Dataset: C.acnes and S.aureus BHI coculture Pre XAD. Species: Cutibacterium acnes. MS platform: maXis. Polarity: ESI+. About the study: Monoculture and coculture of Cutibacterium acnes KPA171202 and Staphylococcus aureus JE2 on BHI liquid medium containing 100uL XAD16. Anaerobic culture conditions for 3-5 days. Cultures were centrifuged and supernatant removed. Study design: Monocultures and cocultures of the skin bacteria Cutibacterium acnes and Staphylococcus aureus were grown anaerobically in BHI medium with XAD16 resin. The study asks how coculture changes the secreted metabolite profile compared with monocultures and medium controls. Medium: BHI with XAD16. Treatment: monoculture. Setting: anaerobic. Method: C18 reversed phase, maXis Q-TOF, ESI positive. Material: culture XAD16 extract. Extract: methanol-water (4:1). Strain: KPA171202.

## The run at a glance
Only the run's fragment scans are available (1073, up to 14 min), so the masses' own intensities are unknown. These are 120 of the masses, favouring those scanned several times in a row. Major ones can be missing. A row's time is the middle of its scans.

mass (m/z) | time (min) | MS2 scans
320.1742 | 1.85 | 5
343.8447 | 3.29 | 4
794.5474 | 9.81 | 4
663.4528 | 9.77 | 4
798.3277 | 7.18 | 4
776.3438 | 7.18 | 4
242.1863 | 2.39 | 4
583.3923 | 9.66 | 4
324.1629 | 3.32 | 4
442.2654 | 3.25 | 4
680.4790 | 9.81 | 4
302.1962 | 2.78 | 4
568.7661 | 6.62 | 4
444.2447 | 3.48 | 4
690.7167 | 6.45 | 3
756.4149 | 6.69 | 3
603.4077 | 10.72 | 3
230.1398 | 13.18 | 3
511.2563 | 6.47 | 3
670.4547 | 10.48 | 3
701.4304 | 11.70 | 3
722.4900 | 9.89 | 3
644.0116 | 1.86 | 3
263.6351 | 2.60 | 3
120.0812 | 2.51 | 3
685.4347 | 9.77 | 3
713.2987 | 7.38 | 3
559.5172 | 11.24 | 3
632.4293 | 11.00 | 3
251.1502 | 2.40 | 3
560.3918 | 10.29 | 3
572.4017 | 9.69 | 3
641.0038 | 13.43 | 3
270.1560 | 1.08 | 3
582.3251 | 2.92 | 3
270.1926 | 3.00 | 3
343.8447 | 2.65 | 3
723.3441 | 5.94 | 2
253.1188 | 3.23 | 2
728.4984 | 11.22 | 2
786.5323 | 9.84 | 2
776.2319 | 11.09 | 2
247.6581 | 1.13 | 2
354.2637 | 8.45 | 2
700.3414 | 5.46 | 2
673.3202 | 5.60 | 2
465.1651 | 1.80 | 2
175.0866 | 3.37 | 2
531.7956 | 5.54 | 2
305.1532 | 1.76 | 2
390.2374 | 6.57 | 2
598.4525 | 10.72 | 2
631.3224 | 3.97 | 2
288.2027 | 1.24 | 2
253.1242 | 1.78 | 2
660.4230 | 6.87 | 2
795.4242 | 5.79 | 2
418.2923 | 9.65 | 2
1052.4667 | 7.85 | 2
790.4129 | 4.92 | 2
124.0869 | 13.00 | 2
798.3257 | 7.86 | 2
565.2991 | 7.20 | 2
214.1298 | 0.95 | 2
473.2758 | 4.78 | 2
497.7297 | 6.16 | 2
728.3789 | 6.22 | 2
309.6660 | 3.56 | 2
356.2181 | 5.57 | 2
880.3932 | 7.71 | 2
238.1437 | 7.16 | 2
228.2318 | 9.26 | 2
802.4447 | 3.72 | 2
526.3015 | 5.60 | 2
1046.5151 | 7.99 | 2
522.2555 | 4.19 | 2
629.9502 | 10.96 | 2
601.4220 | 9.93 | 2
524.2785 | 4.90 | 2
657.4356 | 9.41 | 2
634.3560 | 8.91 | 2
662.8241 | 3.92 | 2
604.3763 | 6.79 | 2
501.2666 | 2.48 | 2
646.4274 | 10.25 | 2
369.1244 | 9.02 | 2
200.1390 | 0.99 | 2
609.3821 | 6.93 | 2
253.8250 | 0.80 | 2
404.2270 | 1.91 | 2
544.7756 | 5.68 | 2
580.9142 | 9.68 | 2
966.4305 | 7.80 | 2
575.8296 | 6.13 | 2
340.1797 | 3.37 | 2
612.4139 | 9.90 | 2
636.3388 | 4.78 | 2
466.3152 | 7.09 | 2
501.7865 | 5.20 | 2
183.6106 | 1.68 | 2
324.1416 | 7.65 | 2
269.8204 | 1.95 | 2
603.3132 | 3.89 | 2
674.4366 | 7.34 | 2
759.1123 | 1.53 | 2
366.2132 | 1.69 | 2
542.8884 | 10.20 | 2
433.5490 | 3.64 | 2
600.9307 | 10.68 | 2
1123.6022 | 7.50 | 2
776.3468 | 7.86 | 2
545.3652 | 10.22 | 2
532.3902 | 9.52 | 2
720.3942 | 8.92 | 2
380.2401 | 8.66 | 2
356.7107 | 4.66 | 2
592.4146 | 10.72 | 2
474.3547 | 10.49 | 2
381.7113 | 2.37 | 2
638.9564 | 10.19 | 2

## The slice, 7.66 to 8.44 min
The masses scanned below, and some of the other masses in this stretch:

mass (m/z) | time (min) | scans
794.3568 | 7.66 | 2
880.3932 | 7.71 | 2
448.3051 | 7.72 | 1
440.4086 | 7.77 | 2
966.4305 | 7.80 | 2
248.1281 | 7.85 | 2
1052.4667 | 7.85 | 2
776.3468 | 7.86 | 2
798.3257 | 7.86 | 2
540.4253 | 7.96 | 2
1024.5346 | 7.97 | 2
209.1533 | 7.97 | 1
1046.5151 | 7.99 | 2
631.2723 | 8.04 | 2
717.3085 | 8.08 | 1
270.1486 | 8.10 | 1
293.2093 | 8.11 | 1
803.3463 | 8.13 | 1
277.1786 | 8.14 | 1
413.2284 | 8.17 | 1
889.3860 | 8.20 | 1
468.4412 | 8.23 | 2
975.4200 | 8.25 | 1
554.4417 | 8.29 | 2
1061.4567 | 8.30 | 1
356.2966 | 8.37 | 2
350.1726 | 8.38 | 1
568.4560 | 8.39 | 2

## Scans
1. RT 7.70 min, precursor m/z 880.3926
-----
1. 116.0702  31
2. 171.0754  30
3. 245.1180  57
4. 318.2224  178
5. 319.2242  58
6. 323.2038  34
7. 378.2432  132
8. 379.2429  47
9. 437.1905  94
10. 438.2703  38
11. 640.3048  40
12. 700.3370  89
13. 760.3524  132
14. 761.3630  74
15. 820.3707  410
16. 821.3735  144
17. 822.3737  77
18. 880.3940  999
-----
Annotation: Losses from the precursor: C2H4O2 to 820.3707. Fragments with one fitting formula: 116.0702 C5H10NO2+. No formula scored well. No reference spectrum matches.

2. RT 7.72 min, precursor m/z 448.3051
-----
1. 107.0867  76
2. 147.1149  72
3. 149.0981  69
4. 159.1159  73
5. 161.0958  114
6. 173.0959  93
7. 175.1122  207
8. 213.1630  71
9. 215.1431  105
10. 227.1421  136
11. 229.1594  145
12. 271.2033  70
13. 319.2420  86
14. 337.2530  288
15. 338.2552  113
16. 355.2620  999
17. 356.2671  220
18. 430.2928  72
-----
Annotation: Composition C26H42NO5+; not identified further.
Peak assignments: m/z 159.1159 C12H15+; m/z 161.0958 C11H13O+; m/z 173.0959 C12H13O+; m/z 175.1122 C12H15O+; m/z 213.1630 C16H21+; m/z 215.1431 C15H19O+; m/z 227.1421 C16H19O+; m/z 229.1594 C16H21O+; m/z 319.2420 C24H31+; m/z 337.2530 C24H33O+; m/z 355.2620 C24H35O2+ (loss of C2H7NO3)

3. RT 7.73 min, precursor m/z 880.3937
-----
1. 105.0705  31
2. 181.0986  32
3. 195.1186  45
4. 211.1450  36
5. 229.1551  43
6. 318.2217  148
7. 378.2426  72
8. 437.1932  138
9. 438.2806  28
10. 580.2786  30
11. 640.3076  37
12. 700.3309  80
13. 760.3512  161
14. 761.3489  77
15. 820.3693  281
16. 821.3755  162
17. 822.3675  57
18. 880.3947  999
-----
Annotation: Losses from the precursor: C6H12O6 to 700.3309. No formula scored well. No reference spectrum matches.

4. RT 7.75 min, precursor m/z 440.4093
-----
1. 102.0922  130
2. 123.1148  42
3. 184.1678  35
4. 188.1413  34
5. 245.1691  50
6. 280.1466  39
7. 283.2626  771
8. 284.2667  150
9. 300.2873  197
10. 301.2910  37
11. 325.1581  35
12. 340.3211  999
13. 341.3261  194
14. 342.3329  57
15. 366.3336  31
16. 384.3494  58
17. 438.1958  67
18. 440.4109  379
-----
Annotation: Ion C27H54NO3+, likely [M+H]+ of C27H53NO3; structure open. A better scan would help confirm this.
Peak assignments: m/z 102.0922 C5H12NO+; m/z 283.2626 C18H35O2+; m/z 340.3211 C21H42NO2+; m/z 440.4109 precursor
Structure candidates for C27H53NO3 [M+H]+, most likely first: 18% CCCCCCCCCCCCCCCC(=O)OCCN1C(C)(C)CC(O)CC1(C)C (in silico); 82% not listed

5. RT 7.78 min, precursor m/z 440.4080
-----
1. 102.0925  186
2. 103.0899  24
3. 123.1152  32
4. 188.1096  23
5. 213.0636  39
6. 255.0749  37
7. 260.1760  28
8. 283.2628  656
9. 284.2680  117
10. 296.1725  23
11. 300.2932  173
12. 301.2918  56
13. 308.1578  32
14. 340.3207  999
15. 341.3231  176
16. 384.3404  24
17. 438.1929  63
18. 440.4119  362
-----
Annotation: Ion C27H54NO3+, likely [M+H]+ of C27H53NO3; structure open. A better scan would help confirm this.
Peak assignments: m/z 283.2628 C18H35O2+; m/z 340.3207 C21H42NO2+; m/z 440.4119 precursor
Structure candidates for C27H53NO3 [M+H]+, most likely first: 17% CCCCCCCCCCCCCCCC(=O)OCCN1C(C)(C)CC(O)CC1(C)C (in silico); 83% not listed

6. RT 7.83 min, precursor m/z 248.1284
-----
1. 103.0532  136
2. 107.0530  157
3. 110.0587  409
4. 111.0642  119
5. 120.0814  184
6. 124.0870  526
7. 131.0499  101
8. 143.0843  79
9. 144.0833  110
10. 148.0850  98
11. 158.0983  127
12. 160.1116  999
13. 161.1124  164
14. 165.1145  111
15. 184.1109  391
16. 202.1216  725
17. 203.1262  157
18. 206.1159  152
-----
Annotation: Fragments with one fitting formula: 160.1116 C11H14N+, 124.0870 C6H10N3+, 120.0814 C8H10N+. No formula scored well. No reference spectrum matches.

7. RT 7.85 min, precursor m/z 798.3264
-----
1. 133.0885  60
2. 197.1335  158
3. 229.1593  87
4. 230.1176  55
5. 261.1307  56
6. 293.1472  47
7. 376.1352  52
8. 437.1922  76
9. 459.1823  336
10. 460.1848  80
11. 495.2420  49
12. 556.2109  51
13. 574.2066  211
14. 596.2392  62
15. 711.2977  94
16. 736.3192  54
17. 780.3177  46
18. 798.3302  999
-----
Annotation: Ion C35H49N7NaO13+, likely [M+Na]+ of C35H49N7O13; structure open. Another ion of the same compound would help confirm this.
Peak assignments: m/z 133.0885 C9H11N+•; m/z 229.1593 C16H21O+; m/z 230.1176 C14H16NO2+; m/z 293.1472 C13H22N2NaO4+; m/z 780.3177 C35H47N7NaO12+ (loss of H2O); m/z 798.3302 precursor

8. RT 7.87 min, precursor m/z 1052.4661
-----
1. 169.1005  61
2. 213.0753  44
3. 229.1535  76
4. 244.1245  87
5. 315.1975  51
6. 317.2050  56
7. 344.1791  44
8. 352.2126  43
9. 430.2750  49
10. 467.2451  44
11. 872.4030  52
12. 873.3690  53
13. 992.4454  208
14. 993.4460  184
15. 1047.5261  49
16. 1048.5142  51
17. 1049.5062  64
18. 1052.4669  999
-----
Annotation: Losses from the precursor: C2H4O2 to 992.4454, C6H12O6 to 872.4030. No formula scored well. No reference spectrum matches.

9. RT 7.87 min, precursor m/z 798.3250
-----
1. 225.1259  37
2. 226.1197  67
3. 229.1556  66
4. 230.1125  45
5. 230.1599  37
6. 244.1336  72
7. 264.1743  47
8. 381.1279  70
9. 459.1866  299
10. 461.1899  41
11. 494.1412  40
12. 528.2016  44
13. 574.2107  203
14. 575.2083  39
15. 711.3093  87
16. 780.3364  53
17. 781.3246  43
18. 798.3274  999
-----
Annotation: Ion formula probably C35H49N7NaO13+. Another ion of the same compound would help confirm this.
Peak assignments: m/z 226.1197 C13H17NNaO+; m/z 230.1125 C8H13N7Na+; m/z 244.1336 C15H18NO2+; m/z 264.1743 C19H22N+; m/z 528.2016 C18H31N7NaO10+; m/z 781.3246 C35H48N7NaO12+•; m/z 798.3274 precursor

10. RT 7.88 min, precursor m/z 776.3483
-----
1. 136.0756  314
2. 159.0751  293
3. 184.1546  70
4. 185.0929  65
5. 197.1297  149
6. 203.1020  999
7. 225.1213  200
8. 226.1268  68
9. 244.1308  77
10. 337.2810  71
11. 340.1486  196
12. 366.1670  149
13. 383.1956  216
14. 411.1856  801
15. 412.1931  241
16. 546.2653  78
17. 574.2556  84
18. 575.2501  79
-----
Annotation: Appears at about the same time as scan 7, and together they fit one molecule, C35H49N7O13, as [M+Na]+ there and [M+H]+ here. That would make the ion C35H50N7O13+.
Peak assignments: m/z 136.0756 C8H10NO+; m/z 185.0929 C8H13N2O3+; m/z 203.1020 C8H15N2O4+; m/z 244.1308 C11H14N7+; m/z 337.2810 C15H37N4O4+; m/z 383.1956 C22H27N2O4+; m/z 574.2556 C32H36N3O7+; m/z 575.2501 C30H39O11+

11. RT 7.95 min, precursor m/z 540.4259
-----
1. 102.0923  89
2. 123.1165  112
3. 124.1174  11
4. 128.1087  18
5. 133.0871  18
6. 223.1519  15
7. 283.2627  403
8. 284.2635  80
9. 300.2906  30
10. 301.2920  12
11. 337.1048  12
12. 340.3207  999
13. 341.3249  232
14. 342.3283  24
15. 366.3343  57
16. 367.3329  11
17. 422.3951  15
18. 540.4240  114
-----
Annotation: Ion C31H58NO6+, likely [M+H]+ of C31H57NO6; structure open. Likely class: Fatty Acyls.
Peak assignments: m/z 102.0923 C5H12NO+; m/z 123.1165 C9H15+; m/z 283.2627 C18H35O2+; m/z 340.3207 C21H42NO2+; m/z 540.4240 precursor
Structure candidates for C31H57NO6 [M+H]+, most likely first: 23% CCCCCCCCCCCCCCCC(=O)OCCN1C(C)(C)CC(OC(=O)CCC(=O)O)CC1(C)C (in silico); 77% not listed

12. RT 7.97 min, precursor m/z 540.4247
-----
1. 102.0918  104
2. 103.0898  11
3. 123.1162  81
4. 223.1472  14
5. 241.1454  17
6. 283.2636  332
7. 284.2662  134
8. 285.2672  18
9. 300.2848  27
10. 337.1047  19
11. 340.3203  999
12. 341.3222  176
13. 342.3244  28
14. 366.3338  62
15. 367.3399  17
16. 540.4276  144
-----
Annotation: Ion C31H58NO6+, likely [M+H]+ of C31H57NO6; structure open. Likely class: Fatty Acyls.
Peak assignments: m/z 102.0918 C5H12NO+; m/z 123.1162 C9H15+; m/z 283.2636 C18H35O2+; m/z 340.3203 C21H42NO2+; m/z 540.4276 precursor
Structure candidates for C31H57NO6 [M+H]+, most likely first: 23% CCCCCCCCCCCCCCCC(=O)OCCN1C(C)(C)CC(OC(=O)CCC(=O)O)CC1(C)C (in silico); 77% not listed

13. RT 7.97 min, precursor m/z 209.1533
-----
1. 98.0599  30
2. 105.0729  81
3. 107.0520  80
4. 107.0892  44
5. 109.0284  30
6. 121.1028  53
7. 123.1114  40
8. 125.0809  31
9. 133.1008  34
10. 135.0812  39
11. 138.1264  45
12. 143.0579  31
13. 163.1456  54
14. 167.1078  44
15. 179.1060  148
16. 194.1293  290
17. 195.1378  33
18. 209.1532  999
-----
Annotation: Ion C13H21O2+, likely [M+H]+ of C13H20O2; structure open.

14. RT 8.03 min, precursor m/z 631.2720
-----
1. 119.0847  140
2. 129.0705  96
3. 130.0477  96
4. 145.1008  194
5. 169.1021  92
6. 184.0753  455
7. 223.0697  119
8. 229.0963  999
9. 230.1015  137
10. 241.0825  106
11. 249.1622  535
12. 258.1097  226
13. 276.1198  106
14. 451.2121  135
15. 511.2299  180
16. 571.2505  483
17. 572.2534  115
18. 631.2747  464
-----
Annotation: Losses from the precursor: C2H4O2 to 571.2505. Fragments with one fitting formula: 145.1008 C11H13+. No formula scored well. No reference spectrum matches.

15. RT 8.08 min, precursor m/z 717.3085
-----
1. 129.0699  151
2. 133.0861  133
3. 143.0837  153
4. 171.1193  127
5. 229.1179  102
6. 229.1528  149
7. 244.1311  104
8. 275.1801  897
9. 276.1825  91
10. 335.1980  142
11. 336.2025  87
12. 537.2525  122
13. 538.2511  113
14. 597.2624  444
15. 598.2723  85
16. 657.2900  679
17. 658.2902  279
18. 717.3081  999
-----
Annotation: Losses from the precursor: C2H4O2 to 657.2900. Fragments with one fitting formula: 133.0861 C6H13O3+, 129.0699 C10H9+. No formula scored well. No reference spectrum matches.

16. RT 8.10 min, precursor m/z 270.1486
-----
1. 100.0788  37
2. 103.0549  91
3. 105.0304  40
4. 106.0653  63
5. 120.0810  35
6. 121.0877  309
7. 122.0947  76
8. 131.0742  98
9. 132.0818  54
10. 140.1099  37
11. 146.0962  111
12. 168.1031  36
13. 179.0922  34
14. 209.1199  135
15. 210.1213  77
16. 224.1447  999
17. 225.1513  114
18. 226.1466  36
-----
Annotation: Composition C17H20NO2+; not identified further. A better scan would help confirm this.

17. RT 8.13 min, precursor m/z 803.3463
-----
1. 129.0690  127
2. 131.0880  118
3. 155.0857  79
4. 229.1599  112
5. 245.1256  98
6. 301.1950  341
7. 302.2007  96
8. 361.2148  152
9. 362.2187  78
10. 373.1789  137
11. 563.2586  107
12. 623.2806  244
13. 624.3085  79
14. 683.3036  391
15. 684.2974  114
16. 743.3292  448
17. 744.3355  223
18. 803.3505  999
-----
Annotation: Ion formula probably C39H56NaO16+. A better scan would help confirm this.
Peak assignments: m/z 129.0690 C10H9+; m/z 155.0857 C12H11+; m/z 301.1950 C23H25+; m/z 361.2148 C23H30NaO2+; m/z 373.1789 C25H25O3+; m/z 623.2806 C33H44NaO10+; m/z 683.3036 C35H48NaO12+; m/z 743.3292 C39H51O14+; m/z 803.3505 precursor

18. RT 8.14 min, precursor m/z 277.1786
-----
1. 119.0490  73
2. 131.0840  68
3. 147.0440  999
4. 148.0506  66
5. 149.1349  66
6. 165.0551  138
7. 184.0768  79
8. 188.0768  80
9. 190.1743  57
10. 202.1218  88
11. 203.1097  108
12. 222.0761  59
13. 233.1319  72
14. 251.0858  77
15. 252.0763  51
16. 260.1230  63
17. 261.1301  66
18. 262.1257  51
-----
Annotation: Ion C17H25O3+, likely [M+H]+ of C17H24O3; structure open. A better scan would help confirm this.
Peak assignments: m/z 119.0490 C8H7O+; m/z 147.0440 C9H7O2+; m/z 165.0551 C9H9O3+
Structure candidates for C17H24O3 [M+H]+, most likely first: 6% 2-ethylhexyl 3-(4-hydroxyphenyl)prop-2-enoate, CCCCC(CC)COC(=O)C=Cc1ccc(O)cc1; 4% 3-(4-octoxyphenyl)prop-2-enoic acid, CCCCCCCCOc1ccc(C=CC(=O)O)cc1; 90% not listed

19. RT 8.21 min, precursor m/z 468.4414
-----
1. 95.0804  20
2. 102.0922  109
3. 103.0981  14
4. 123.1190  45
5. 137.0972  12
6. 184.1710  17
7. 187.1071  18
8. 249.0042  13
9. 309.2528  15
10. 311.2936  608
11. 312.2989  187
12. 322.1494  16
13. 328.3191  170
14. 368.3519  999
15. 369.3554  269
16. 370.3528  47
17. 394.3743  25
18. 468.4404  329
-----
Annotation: [M+H]+ of C29H57NO3; a weak lead is CCCCCCCCCCCCCCCCCC(=O)OCCN1C(C)(C)CC(O)CC1(C)C or something close to it. A better scan would help confirm this.
Peak assignments: m/z 102.0922 C5H12NO+; m/z 311.2936 C20H39O2+; m/z 368.3519 C23H46NO2+; m/z 468.4404 precursor

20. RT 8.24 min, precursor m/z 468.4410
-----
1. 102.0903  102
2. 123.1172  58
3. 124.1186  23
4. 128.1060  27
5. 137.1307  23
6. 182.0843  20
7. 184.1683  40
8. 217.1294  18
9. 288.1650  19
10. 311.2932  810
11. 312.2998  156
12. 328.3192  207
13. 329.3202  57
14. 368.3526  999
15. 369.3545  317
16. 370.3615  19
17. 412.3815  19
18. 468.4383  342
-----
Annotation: Composition C29H58NO3+; not identified further. A better scan would help confirm this.

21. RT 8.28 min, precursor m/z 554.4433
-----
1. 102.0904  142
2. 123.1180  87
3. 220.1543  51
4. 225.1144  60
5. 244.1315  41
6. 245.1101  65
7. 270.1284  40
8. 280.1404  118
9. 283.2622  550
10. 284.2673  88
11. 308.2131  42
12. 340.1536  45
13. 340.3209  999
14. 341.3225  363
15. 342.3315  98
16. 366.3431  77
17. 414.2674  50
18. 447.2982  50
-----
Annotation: Ion formula probably C32H60NO6+. A better scan would help confirm this.
Peak assignments: m/z 102.0904 C5H12NO+; m/z 220.1543 C10H22NO4+; m/z 283.2622 C18H35O2+; m/z 340.3209 C21H42NO2+

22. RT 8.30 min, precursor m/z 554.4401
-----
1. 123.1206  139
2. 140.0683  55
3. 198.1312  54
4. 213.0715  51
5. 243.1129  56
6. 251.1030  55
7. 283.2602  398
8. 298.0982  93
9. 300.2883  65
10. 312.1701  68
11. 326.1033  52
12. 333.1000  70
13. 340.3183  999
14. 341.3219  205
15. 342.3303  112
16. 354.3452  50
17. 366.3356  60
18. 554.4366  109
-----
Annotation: Composition C32H60NO6+; not identified further. A better scan would help confirm this.

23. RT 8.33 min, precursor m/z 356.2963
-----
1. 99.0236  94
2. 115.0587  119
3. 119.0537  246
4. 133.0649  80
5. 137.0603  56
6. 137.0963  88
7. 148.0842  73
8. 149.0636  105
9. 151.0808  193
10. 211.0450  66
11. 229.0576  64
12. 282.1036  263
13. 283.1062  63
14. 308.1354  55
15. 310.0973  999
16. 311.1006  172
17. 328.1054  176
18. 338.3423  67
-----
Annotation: Fragments with one fitting formula: 137.0963 C9H13O+, 137.0603 C8H9O2+. No formula scored well. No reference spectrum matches.

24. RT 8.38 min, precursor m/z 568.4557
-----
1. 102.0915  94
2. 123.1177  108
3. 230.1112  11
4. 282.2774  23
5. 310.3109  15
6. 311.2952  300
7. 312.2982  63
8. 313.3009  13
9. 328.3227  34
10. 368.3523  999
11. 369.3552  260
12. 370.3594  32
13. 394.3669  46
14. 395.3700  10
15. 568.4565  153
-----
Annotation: Ion C33H62NO6+, likely [M+H]+ of C33H61NO6; structure open.
Peak assignments: m/z 102.0915 C5H12NO+; m/z 123.1177 C9H15+; m/z 311.2952 C20H39O2+; m/z 368.3523 C23H46NO2+; m/z 394.3669 C25H48NO2+; m/z 568.4565 precursor
Structure candidates for C33H61NO6 [M+H]+, most likely first: 21% CCCCCCCCCCCCCCCCCC(=O)OCCN1C(C)(C)CC(OC(=O)CCC(=O)O)CC1(C)C (in silico); 79% not listed

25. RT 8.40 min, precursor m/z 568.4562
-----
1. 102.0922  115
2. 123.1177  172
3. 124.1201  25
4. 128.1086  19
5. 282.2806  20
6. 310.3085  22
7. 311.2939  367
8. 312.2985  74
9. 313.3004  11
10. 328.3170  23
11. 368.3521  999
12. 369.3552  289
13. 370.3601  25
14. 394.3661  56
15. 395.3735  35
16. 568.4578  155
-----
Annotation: Ion C33H62NO6+, likely [M+H]+ of C33H61NO6; structure open.
Peak assignments: m/z 102.0922 C5H12NO+; m/z 123.1177 C9H15+; m/z 311.2939 C20H39O2+; m/z 368.3521 C23H46NO2+; m/z 568.4578 precursor
Structure candidates for C33H61NO6 [M+H]+, most likely first: 21% CCCCCCCCCCCCCCCCCC(=O)OCCN1C(C)(C)CC(OC(=O)CCC(=O)O)CC1(C)C (in silico); 79% not listed

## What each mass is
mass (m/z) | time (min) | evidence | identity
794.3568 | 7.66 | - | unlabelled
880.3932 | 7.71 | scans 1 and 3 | unlabelled
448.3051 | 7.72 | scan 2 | C26H42NO5+
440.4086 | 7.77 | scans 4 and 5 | probably C27H53NO3 [M+H]+
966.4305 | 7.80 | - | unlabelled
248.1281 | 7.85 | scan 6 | unlabelled
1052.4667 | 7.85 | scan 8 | unlabelled
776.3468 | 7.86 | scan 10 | probably C35H49N7O13 [M+H]+
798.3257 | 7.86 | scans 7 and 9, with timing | probably [M+Na]+ of the molecule that gives 776.3468 (C35H49N7O13)
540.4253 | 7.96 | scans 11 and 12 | probably C31H57NO6 [M+H]+
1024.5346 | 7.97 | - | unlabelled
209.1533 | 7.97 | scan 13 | probably C13H20O2 [M+H]+
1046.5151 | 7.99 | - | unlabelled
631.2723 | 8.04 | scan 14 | unlabelled
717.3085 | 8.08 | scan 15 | unlabelled
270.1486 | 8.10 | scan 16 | probably C17H20NO2+
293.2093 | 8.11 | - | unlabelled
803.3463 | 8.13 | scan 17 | tentatively C39H56NaO16+
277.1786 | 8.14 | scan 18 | probably C17H24O3 [M+H]+
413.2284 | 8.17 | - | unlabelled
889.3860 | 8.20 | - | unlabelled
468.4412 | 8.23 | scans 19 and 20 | tentatively CCCCCCCCCCCCCCCCCC(=O)OCCN1C(C)(C)CC(O)CC1(C)C or an isomer, C29H57NO3 [M+H]+, usually a lab contaminant
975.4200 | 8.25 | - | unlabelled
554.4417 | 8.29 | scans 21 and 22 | tentatively C32H60NO6+
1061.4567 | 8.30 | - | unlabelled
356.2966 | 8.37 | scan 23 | unlabelled
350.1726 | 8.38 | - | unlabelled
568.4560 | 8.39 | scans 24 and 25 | probably C33H61NO6 [M+H]+

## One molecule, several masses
- At 7.86 min, 2 masses probably come from one molecule, C35H49N7O13: 776.3468 [M+H]+ and 798.3257 [M+Na]+.